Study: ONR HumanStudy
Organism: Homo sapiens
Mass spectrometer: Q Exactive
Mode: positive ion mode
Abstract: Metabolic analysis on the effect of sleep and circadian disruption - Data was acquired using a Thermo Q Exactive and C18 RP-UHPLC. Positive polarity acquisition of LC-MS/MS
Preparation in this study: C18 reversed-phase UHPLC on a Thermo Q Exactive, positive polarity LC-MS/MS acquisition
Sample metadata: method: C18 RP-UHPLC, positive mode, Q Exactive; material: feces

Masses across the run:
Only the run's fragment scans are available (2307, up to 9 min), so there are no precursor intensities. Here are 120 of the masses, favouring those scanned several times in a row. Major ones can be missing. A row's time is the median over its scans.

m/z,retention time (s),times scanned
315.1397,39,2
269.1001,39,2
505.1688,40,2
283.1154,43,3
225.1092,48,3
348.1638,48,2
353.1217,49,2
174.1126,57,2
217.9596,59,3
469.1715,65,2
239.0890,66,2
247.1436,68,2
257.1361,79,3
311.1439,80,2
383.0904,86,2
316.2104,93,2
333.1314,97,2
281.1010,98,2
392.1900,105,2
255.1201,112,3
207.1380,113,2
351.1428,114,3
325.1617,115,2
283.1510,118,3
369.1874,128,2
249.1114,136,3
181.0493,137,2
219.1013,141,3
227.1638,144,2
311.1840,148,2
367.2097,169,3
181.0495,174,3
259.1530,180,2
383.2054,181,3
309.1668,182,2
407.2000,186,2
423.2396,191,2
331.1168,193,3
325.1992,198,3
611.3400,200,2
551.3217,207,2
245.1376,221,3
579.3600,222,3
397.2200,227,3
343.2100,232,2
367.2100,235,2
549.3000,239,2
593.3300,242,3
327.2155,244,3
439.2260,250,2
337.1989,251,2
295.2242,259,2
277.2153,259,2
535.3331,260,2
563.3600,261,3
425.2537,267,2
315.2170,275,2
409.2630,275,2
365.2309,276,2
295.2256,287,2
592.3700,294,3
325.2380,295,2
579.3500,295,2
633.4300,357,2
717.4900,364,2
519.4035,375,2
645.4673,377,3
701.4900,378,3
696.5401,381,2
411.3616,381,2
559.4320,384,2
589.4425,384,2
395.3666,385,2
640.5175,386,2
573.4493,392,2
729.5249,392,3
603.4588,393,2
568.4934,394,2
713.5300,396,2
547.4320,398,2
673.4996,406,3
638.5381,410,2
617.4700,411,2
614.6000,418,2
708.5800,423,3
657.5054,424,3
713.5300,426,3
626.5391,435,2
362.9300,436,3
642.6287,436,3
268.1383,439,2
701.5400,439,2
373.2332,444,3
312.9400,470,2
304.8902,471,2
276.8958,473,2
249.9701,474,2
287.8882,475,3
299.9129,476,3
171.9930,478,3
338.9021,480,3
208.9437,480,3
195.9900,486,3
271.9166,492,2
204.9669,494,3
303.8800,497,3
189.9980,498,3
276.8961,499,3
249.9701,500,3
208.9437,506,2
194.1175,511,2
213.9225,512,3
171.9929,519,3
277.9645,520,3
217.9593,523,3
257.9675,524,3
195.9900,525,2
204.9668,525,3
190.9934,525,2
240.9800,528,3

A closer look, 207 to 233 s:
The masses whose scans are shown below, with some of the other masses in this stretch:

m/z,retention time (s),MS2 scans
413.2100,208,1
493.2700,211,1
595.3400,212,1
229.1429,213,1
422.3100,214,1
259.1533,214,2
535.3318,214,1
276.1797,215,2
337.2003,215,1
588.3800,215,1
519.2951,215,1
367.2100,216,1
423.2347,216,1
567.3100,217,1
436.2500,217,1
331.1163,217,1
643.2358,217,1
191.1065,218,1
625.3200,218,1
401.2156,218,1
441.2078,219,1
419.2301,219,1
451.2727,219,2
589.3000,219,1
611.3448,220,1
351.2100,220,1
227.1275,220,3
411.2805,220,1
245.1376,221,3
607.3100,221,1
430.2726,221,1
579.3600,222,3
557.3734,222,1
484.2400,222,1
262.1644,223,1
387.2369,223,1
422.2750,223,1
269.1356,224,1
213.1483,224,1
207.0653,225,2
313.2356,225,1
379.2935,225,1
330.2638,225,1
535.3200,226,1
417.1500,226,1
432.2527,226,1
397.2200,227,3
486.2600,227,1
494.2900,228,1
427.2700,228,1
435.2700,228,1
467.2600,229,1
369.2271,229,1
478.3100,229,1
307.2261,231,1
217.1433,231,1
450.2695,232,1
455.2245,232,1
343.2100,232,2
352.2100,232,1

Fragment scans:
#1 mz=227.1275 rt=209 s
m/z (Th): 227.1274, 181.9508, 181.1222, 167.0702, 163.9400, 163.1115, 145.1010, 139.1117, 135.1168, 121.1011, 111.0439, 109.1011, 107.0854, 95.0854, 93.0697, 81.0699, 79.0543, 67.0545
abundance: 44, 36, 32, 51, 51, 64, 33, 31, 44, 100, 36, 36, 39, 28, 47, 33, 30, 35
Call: The ion is C12H19O4+. A better scan would help confirm this.
Peak assignments:
- m/z 67.0545 C5H7+ (C7H12O4 lost)
- m/z 79.0543 C6H7+ (C6H12O4 lost)
- m/z 81.0699 C6H9+ (C6H10O4 lost)
- m/z 93.0697 C7H9+ (C5H10O4 lost)
- m/z 95.0854 C7H11+ (C5H8O4 lost)
- m/z 107.0854 C8H11+ (C4H8O4 lost)
- m/z 109.1011 C8H13+ (C4H6O4 lost)
- m/z 111.0439 C6H7O2+ (C6H12O2 lost)
- m/z 135.1168 C10H15+ (C2H4O4 lost)
- m/z 139.1117 C9H15O+ (C3H4O3 lost)
- m/z 145.1010 C11H13+
- m/z 163.1115 C11H15O+ (CH2O2 + H2O lost)
- m/z 167.0702 C9H11O3+ (C3H8O lost)
- m/z 181.1222 C11H17O2+ (CH2O2 lost)
- m/z 227.1274 C12H19O4+ precursor

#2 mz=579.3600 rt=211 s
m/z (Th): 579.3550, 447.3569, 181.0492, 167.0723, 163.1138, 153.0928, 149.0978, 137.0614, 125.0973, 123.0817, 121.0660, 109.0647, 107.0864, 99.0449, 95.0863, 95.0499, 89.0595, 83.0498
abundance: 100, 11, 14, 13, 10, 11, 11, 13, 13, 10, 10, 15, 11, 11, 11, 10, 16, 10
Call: Low-mass fragments fit 107.0864 C8H11+, 99.0449 C5H7O2+, 95.0863 C7H11+, 95.0499 C6H7O+, 89.0595 C4H9O2+.

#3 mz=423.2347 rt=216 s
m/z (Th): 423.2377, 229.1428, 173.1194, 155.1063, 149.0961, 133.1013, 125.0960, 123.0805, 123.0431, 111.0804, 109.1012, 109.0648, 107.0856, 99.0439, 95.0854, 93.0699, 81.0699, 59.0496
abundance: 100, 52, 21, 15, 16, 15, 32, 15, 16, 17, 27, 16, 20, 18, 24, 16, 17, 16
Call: C21H36NaO7+; most likely C21H36O7 as [M+Na]+. No structure assigned.
Peak assignments:
- m/z 59.0496 C3H7O+
- m/z 81.0699 C6H9+
- m/z 93.0699 C7H9+
- m/z 95.0854 C7H11+
- m/z 99.0439 C5H7O2+
- m/z 107.0856 C8H11+
- m/z 109.0648 C7H9O+
- m/z 109.1012 C8H13+
- m/z 111.0804 C7H11O+
- m/z 123.0431 C7H7O2+
- m/z 133.1013 C10H13+
- m/z 155.1063 C9H15O2+
- m/z 423.2377 C21H36NaO7+ precursor

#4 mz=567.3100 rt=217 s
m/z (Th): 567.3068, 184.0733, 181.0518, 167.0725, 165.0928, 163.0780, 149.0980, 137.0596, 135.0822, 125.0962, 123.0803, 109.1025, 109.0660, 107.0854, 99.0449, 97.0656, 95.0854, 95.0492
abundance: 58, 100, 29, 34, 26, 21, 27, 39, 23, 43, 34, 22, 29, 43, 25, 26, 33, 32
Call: Low-mass fragments fit 109.1025 C8H13+, 109.0660 C7H9O+, 107.0854 C8H11+, 99.0449 C5H7O2+, 97.0656 C6H9O+, 95.0854 C7H11+.

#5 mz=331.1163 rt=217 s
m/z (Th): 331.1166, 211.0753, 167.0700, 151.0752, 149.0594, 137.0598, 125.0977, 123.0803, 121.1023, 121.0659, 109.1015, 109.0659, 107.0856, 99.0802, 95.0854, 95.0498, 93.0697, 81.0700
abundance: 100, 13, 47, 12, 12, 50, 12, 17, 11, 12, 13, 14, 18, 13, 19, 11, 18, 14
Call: C18H19O6+; most likely C18H18O6 as [M+H]+. No structure assigned.
Peak assignments:
- m/z 81.0700 C6H9+
- m/z 93.0697 C7H9+
- m/z 95.0498 C6H7O+
- m/z 95.0854 C7H11+
- m/z 99.0802 C6H11O+
- m/z 107.0856 C8H11+
- m/z 109.0659 C7H9O+
- m/z 109.1015 C8H13+
- m/z 121.0659 C8H9O+
- m/z 137.0598 C8H9O2+ (C10H10O4 lost)
- m/z 149.0594 C9H9O2+ (C9H10O4 lost)
- m/z 151.0752 C9H11O2+ (C9H8O4 lost)
- m/z 167.0700 C9H11O3+ (C9H8O3 lost)
- m/z 211.0753 C14H11O2+ (C4H8O4 lost)
- m/z 331.1166 C18H19O6+ precursor

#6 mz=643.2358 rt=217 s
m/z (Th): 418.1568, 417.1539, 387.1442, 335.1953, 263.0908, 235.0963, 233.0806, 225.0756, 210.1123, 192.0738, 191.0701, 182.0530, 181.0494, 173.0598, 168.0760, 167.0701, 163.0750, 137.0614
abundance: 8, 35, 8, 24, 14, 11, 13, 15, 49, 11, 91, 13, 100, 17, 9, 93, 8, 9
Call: C33H39O13+; most likely C33H38O13 as [M+H]+. No structure assigned. Class: Furanoid lignans.
Peak assignments:
- m/z 163.0750 C10H11O2+
- m/z 167.0701 C9H11O3+
- m/z 173.0598 C11H9O2+
- m/z 181.0494 C9H9O4+
- m/z 191.0701 C11H11O3+
- m/z 225.0756 C11H13O5+
- m/z 233.0806 C13H13O4+
- m/z 235.0963 C13H15O4+
- m/z 263.0908 C14H15O5+
- m/z 387.1442 C21H23O7+
- m/z 417.1539 C22H25O8+

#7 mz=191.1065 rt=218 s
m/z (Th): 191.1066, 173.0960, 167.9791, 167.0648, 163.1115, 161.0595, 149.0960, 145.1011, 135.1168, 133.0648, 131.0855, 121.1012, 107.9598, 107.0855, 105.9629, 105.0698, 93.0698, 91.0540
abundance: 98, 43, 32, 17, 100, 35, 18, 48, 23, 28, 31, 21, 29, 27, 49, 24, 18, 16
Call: The ion is C12H15O2+.
Possible structures (probability):
- Ligustilide, CCCC=C1OC(=O)C2=C1CCC=C2 as [M+H]+: 0.07
- O=C1CC2CCC(=O)C2CC=CCCO1 as [M+H-H2O]+: 0.05
- O=C1CCC23CC(=O)OC2CCCC3C1 as [M+H-H2O]+: 0.03
- something else: 0.85
Peak assignments:
- m/z 91.0540 C7H7+ (C5H8O2 lost)
- m/z 93.0698 C7H9+ (C5H6O2 lost)
- m/z 105.0698 C8H9+ (C4H6O2 lost)
- m/z 107.0855 C8H11+ (C4H4O2 lost)
- m/z 131.0855 C10H11+ (C2H4O2 lost)
- m/z 133.0648 C9H9O+ (C3H6O lost)
- m/z 135.1168 C10H15+ (C2O2 lost)
- m/z 145.1011 C11H13+ (CH2O2 lost)
- m/z 161.0595 C10H9O2+ (C2H6 lost)
- m/z 163.1115 C11H15O+ (CO lost)
- m/z 173.0960 C12H13O+ (H2O lost)
- m/z 191.1066 C12H15O2+ precursor

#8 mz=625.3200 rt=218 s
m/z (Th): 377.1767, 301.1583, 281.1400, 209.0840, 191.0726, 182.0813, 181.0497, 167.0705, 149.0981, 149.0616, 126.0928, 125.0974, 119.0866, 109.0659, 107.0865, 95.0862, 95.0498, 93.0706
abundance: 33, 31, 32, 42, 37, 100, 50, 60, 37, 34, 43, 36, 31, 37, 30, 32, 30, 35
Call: Best ion formula, uncertain: C32H49O12+.
Peak assignments:
- m/z 93.0706 C7H9+
- m/z 95.0498 C6H7O+
- m/z 95.0862 C7H11+
- m/z 107.0865 C8H11+
- m/z 109.0659 C7H9O+
- m/z 119.0866 C9H11+
- m/z 167.0705 C9H11O3+
- m/z 181.0497 C9H9O4+
- m/z 281.1400 C15H21O5+
- m/z 301.1583 C22H21O+

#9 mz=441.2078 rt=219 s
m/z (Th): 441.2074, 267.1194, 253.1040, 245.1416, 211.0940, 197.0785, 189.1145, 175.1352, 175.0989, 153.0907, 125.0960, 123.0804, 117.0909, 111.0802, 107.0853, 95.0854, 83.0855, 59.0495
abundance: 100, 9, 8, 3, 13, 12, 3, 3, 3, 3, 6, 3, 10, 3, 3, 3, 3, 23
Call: C20H34NaO9+; most likely C20H34O9 as [M+Na]+. No structure assigned.
Peak assignments:
- m/z 59.0495 C3H7O+
- m/z 83.0855 C6H11+
- m/z 95.0854 C7H11+
- m/z 107.0853 C8H11+
- m/z 111.0802 C7H11O+
- m/z 117.0909 C6H13O2+
- m/z 153.0907 C9H13O2+
- m/z 197.0785 C8H14NaO4+
- m/z 211.0940 C9H16NaO4+
- m/z 253.1040 C11H18NaO5+ (C9H16O4 lost)
- m/z 267.1194 C12H20NaO5+ (C8H14O4 lost)
- m/z 441.2074 C20H34NaO9+ precursor

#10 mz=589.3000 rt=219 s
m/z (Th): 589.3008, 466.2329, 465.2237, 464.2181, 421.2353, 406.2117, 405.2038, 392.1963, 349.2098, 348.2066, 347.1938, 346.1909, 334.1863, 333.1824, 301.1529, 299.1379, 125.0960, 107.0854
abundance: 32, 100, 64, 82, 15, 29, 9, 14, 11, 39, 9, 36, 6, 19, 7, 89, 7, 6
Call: C33H41N4O6+; most likely C33H40N4O6 as [M+H]+. No structure assigned. Class: Tetrapyrroles and derivatives.
Peak assignments:
- m/z 107.0854 C8H11+
- m/z 299.1379 C17H19N2O3+
- m/z 346.1909 C22H24N3O+
- m/z 348.2066 C22H26N3O+
- m/z 392.1963 C23H26N3O3+ (C10H15NO3 lost)
- m/z 406.2117 C24H28N3O3+ (C9H13NO3 lost)
- m/z 465.2237 C28H33O6+ (C5H8N4 lost)
- m/z 466.2329 C26H32N3O5+ (C7H9NO lost)
- m/z 589.3008 C33H41N4O6+ precursor

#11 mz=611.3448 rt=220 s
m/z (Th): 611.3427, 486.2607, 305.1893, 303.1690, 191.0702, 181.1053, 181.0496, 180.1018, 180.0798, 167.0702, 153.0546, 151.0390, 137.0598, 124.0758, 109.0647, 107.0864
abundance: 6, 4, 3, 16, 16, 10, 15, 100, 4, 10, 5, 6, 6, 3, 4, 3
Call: Best ion formula, uncertain: C33H47N4O7+. A better scan would help confirm this.
Peak assignments:
- m/z 137.0598 C8H9O2+
- m/z 151.0390 C8H7O3+
- m/z 153.0546 C8H9O3+
- m/z 167.0702 C9H11O3+
- m/z 180.1018 C10H14NO2+
- m/z 191.0702 C11H11O3+
- m/z 303.1690 C17H23N2O3+
- m/z 611.3427 C33H47N4O7+ precursor

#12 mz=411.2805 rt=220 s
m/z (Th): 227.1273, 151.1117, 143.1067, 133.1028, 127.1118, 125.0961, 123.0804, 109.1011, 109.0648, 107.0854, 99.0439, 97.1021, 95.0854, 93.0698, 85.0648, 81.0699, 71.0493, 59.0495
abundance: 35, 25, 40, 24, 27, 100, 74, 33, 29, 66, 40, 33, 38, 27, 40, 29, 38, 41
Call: Low-mass fragments fit 109.1011 C8H13+, 107.0854 C8H11+, 97.1021 C7H13+, 95.0854 C7H11+, 93.0698 C7H9+, 81.0699 C6H9+, 59.0495 C3H7O+.

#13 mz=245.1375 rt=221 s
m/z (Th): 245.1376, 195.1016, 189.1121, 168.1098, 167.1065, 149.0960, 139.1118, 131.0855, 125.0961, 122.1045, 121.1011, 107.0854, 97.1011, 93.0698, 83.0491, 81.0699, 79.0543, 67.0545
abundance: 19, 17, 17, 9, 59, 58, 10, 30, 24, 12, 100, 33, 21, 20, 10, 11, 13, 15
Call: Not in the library, but it fragments like 10-Methoxy-10-oxodecanoic acid (COC(=O)CCCCCCCCC(=O)O) offset by +27.9949 = +CO. 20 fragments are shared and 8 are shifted. Likely C12H20O5, observed as [M+H]+. The link is tentative.
Peak assignments:
- m/z 67.0545 C5H7+ (C7H14O5 lost)
- m/z 79.0543 C6H7+ (C6H14O5 lost)
- m/z 81.0699 C6H9+ (C6H12O5 lost)
- m/z 83.0491 C5H7O+ (C7H14O4 lost)
- m/z 93.0698 C7H9+ (C5H12O5 lost)
- m/z 97.1011 C7H13+ (C5H8O5 lost)
- m/z 107.0854 C8H11+ (C4H10O5 lost)
- m/z 131.0855 C10H11+
- m/z 139.1118 C9H15O+ (C3H6O4 lost)
- m/z 167.1065 C10H15O2+ (C2H6O3 lost)
- m/z 195.1016 C11H15O3+
- m/z 245.1376 C12H21O5+ precursor

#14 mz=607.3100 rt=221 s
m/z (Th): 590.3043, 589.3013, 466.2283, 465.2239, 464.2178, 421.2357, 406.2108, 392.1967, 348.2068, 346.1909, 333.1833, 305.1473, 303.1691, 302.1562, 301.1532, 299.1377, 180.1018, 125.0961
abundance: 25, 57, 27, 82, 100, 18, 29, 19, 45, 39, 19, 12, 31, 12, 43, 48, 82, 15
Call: C33H43N4O7+; most likely C33H42N4O7 as [M+H]+. No structure assigned. Class: Tetrapyrroles and derivatives.
Peak assignments:
- m/z 180.1018 C10H14NO2+
- m/z 299.1377 C17H19N2O3+
- m/z 301.1532 C17H21N2O3+
- m/z 303.1691 C17H23N2O3+
- m/z 346.1909 C22H24N3O+
- m/z 348.2068 C22H26N3O+
- m/z 392.1967 C23H26N3O3+
- m/z 406.2108 C24H28N3O3+
- m/z 465.2239 C28H33O6+ (C5H10N4O lost)
- m/z 589.3013 C33H41N4O6+ (H2O lost)

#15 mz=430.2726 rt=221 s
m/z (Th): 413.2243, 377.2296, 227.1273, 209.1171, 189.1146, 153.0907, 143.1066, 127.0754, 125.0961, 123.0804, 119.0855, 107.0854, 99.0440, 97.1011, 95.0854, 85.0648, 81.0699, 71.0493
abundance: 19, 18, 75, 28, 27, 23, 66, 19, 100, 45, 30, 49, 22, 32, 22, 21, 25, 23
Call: Low-mass fragments fit 119.0855 C9H11+, 107.0854 C8H11+, 97.1011 C7H13+, 95.0854 C7H11+, 81.0699 C6H9+.

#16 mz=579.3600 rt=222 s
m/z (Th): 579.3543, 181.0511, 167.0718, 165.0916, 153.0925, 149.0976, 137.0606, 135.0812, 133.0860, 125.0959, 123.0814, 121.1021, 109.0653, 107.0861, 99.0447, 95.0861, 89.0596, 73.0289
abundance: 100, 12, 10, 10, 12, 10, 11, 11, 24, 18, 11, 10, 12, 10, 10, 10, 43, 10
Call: Low-mass fragments fit 135.0812 C9H11O+, 107.0861 C8H11+, 95.0861 C7H11+, 89.0596 C4H9O2+, 73.0289 C3H5O2+.

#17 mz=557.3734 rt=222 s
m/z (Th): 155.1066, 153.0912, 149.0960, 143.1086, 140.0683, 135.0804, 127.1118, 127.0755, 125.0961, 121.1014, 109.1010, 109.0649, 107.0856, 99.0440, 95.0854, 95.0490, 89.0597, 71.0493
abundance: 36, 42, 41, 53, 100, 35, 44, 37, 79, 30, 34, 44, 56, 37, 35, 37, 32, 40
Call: C30H53O9+; most likely C30H52O9 as [M+H]+. No structure assigned.
Peak assignments:
- m/z 71.0493 C4H7O+
- m/z 89.0597 C4H9O2+
- m/z 95.0490 C6H7O+
- m/z 95.0854 C7H11+
- m/z 99.0440 C5H7O2+
- m/z 107.0856 C8H11+
- m/z 109.0649 C7H9O+
- m/z 109.1010 C8H13+
- m/z 127.0755 C7H11O2+
- m/z 127.1118 C8H15O+
- m/z 135.0804 C9H11O+
- m/z 153.0912 C9H13O2+
- m/z 155.1066 C9H15O2+

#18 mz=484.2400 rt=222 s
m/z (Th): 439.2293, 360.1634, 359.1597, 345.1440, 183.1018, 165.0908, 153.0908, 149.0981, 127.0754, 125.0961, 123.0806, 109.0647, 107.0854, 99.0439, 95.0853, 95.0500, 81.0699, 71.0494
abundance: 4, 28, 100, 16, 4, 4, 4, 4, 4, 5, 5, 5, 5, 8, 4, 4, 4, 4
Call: Best ion formula, uncertain: C26H34N3O6+. The call may need more than this one scan.
Peak assignments:
- m/z 95.0853 C7H11+
- m/z 99.0439 C5H7O2+
- m/z 107.0854 C8H11+
- m/z 109.0647 C7H9O+
- m/z 127.0754 C7H11O2+
- m/z 183.1018 C10H15O3+
- m/z 345.1440 C18H21N2O5+ (C8H13NO lost)
- m/z 359.1597 C19H23N2O5+ (C7H11NO lost)

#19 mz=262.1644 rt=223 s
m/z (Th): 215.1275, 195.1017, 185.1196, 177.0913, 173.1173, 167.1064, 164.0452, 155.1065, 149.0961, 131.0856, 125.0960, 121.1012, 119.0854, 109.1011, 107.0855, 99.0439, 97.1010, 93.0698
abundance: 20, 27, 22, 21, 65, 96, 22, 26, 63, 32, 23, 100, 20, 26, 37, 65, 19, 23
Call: Appears at about the same time as scan 13, and together they fit one molecule, C12H20O5, as [M+H]+ there and [M+NH4]+ here. So this ion is probably C12H24NO5+.
Peak assignments:
- m/z 93.0698 C7H9+
- m/z 97.1010 C7H13+ (C5H11NO5 lost)
- m/z 99.0439 C5H7O2+ (C7H17NO3 lost)
- m/z 107.0855 C8H11+
- m/z 109.1011 C8H13+ (C4H11NO5 lost)
- m/z 119.0854 C9H11+
- m/z 131.0856 C10H11+
- m/z 155.1065 C9H15O2+ (C3H9NO3 lost)
- m/z 167.1064 C10H15O2+
- m/z 173.1173 C9H17O3+ (C3H7NO2 lost)
- m/z 177.0913 C11H13O2+
- m/z 195.1017 C11H15O3+
- m/z 215.1275 C11H19O4+ (CH5NO lost)

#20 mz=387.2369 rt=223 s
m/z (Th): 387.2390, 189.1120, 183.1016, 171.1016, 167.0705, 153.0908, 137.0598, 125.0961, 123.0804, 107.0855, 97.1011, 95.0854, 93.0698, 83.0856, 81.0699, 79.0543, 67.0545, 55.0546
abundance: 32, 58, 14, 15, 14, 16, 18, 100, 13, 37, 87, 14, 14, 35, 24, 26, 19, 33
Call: Best ion formula, uncertain: C20H35O7+.
Peak assignments:
- m/z 55.0546 C4H7+
- m/z 67.0545 C5H7+
- m/z 79.0543 C6H7+
- m/z 81.0699 C6H9+
- m/z 83.0856 C6H11+
- m/z 93.0698 C7H9+
- m/z 95.0854 C7H11+
- m/z 97.1011 C7H13+
- m/z 107.0855 C8H11+
- m/z 137.0598 C8H9O2+
- m/z 153.0908 C9H13O2+
- m/z 167.0705 C9H11O3+
- m/z 171.1016 C9H15O3+
- m/z 183.1016 C10H15O3+
- m/z 189.1120 C9H17O4+ (C11H18O3 lost)
- m/z 387.2390 C20H35O7+ precursor

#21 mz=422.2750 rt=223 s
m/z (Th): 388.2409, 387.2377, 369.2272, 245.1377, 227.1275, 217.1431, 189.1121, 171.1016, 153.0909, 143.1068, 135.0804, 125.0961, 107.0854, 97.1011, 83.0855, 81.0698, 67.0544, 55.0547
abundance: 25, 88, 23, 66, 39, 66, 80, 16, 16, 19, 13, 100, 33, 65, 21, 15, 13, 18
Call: Best ion formula, uncertain: C20H40NO8+.
Peak assignments:
- m/z 55.0547 C4H7+
- m/z 67.0544 C5H7+
- m/z 81.0698 C6H9+
- m/z 83.0855 C6H11+
- m/z 97.1011 C7H13+
- m/z 107.0854 C8H11+
- m/z 135.0804 C9H11O+
- m/z 143.1068 C8H15O2+
- m/z 153.0909 C9H13O2+
- m/z 171.1016 C9H15O3+
- m/z 189.1121 C9H17O4+
- m/z 217.1431 C11H21O4+
- m/z 227.1275 C12H19O4+
- m/z 245.1377 C12H21O5+ (C8H19NO3 lost)
- m/z 369.2272 C20H33O6+ (2 H2O + NH3 lost)
- m/z 387.2377 C20H35O7+ (H2O + NH3 lost)

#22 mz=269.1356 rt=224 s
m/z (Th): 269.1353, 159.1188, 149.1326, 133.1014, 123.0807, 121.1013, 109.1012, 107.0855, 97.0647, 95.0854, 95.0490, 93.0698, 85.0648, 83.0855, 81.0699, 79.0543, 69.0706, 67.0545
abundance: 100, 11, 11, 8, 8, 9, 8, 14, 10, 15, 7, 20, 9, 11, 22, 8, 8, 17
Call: Low-mass fragments fit 133.1014 C10H13+, 109.1012 C8H13+, 107.0855 C8H11+, 95.0854 C7H11+, 93.0698 C7H9+, 83.0855 C6H11+, 81.0699 C6H9+, 79.0543 C6H7+, 69.0706 C5H9+, 67.0545 C5H7+.

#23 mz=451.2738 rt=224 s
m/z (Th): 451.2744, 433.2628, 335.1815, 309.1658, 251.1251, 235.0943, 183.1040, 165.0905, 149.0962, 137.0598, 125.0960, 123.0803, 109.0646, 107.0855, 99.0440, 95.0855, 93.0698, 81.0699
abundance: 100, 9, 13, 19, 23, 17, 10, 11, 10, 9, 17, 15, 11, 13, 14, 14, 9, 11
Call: Mass differences fit H2O to 433.2628. Low-mass fragments fit 107.0855 C8H11+, 95.0855 C7H11+, 93.0698 C7H9+, 81.0699 C6H9+. Tentative formulas, best first: C19H39N4O8+, score 0.13.

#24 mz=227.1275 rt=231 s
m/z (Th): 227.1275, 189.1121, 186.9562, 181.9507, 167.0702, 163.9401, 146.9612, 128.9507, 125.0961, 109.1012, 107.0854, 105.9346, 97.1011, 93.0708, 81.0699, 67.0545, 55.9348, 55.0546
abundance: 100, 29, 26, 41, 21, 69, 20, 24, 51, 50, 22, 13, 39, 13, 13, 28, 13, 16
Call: The ion is C12H19O4+. May be an in-source fragment.
Peak assignments:
- m/z 55.0546 C4H7+ (C8H12O4 lost)
- m/z 67.0545 C5H7+ (C7H12O4 lost)
- m/z 81.0699 C6H9+ (C6H10O4 lost)
- m/z 93.0708 C7H9+ (C5H10O4 lost)
- m/z 97.1011 C7H13+ (C5H6O4 lost)
- m/z 107.0854 C8H11+ (C4H8O4 lost)
- m/z 109.1012 C8H13+ (C4H6O4 lost)
- m/z 167.0702 C9H11O3+ (C3H8O lost)
- m/z 189.1121 C9H17O4+ (C3H2 lost)
- m/z 227.1275 C12H19O4+ precursor

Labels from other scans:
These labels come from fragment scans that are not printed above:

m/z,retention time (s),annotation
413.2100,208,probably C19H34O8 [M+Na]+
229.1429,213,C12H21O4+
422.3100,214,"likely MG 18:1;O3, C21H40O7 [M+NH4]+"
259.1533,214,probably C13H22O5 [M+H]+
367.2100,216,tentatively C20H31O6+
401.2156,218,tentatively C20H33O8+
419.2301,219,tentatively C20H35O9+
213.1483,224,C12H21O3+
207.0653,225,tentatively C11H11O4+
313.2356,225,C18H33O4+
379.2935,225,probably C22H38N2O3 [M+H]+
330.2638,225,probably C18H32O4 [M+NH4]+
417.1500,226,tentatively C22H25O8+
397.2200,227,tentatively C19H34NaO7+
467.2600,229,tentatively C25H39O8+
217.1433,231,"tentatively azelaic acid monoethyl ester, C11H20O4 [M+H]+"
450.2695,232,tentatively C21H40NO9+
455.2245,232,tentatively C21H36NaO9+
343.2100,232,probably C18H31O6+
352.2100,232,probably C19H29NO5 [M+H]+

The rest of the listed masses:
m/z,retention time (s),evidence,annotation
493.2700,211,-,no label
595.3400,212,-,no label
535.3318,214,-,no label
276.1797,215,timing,probably [M+NH4]+ of the molecule that gives 259.1533 (C13H22O5)
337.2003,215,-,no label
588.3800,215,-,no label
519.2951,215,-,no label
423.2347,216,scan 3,probably C21H36O7 [M+Na]+
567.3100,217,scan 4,no label
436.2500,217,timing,probably [M+NH4]+ of the molecule that gives 441.2078 (C20H34O9)
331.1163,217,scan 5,probably C18H18O6 [M+H]+
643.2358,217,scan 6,probably C33H38O13 [M+H]+
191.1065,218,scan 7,C12H15O2+
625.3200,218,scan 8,tentatively C32H49O12+
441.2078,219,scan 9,probably C20H34O9 [M+Na]+
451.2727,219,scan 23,no label
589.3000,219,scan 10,probably C33H40N4O6 [M+H]+
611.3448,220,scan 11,tentatively C33H47N4O7+
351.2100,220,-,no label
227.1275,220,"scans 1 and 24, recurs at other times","probably C12H19O4+ (perhaps background, or a peak's tail)"
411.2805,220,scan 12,no label
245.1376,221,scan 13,probably C12H20O5 [M+H]+
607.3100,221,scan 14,probably C33H42N4O7 [M+H]+
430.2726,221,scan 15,no label
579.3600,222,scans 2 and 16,no label
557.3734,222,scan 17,probably C30H52O9 [M+H]+
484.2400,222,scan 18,tentatively C26H34N3O6+
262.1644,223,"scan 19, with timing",probably [M+NH4]+ of the molecule that gives 245.1376 (C12H20O5)
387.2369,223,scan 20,tentatively C20H35O7+
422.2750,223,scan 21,tentatively C20H40NO8+
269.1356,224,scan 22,no label
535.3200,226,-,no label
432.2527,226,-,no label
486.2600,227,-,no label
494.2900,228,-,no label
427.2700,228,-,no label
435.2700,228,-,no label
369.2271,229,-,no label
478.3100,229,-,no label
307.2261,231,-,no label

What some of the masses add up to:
- At 214 s, 2 masses probably come from one molecule, C13H22O5: 259.1533 [M+H]+ and 276.1797 [M+NH4]+.
- At 219 s, 2 masses probably come from one molecule, C20H34O9: 441.2078 [M+Na]+ and 436.2500 [M+NH4]+.
- At 221 s, 2 masses probably come from one molecule, C12H20O5: 245.1376 [M+H]+ and 262.1644 [M+NH4]+.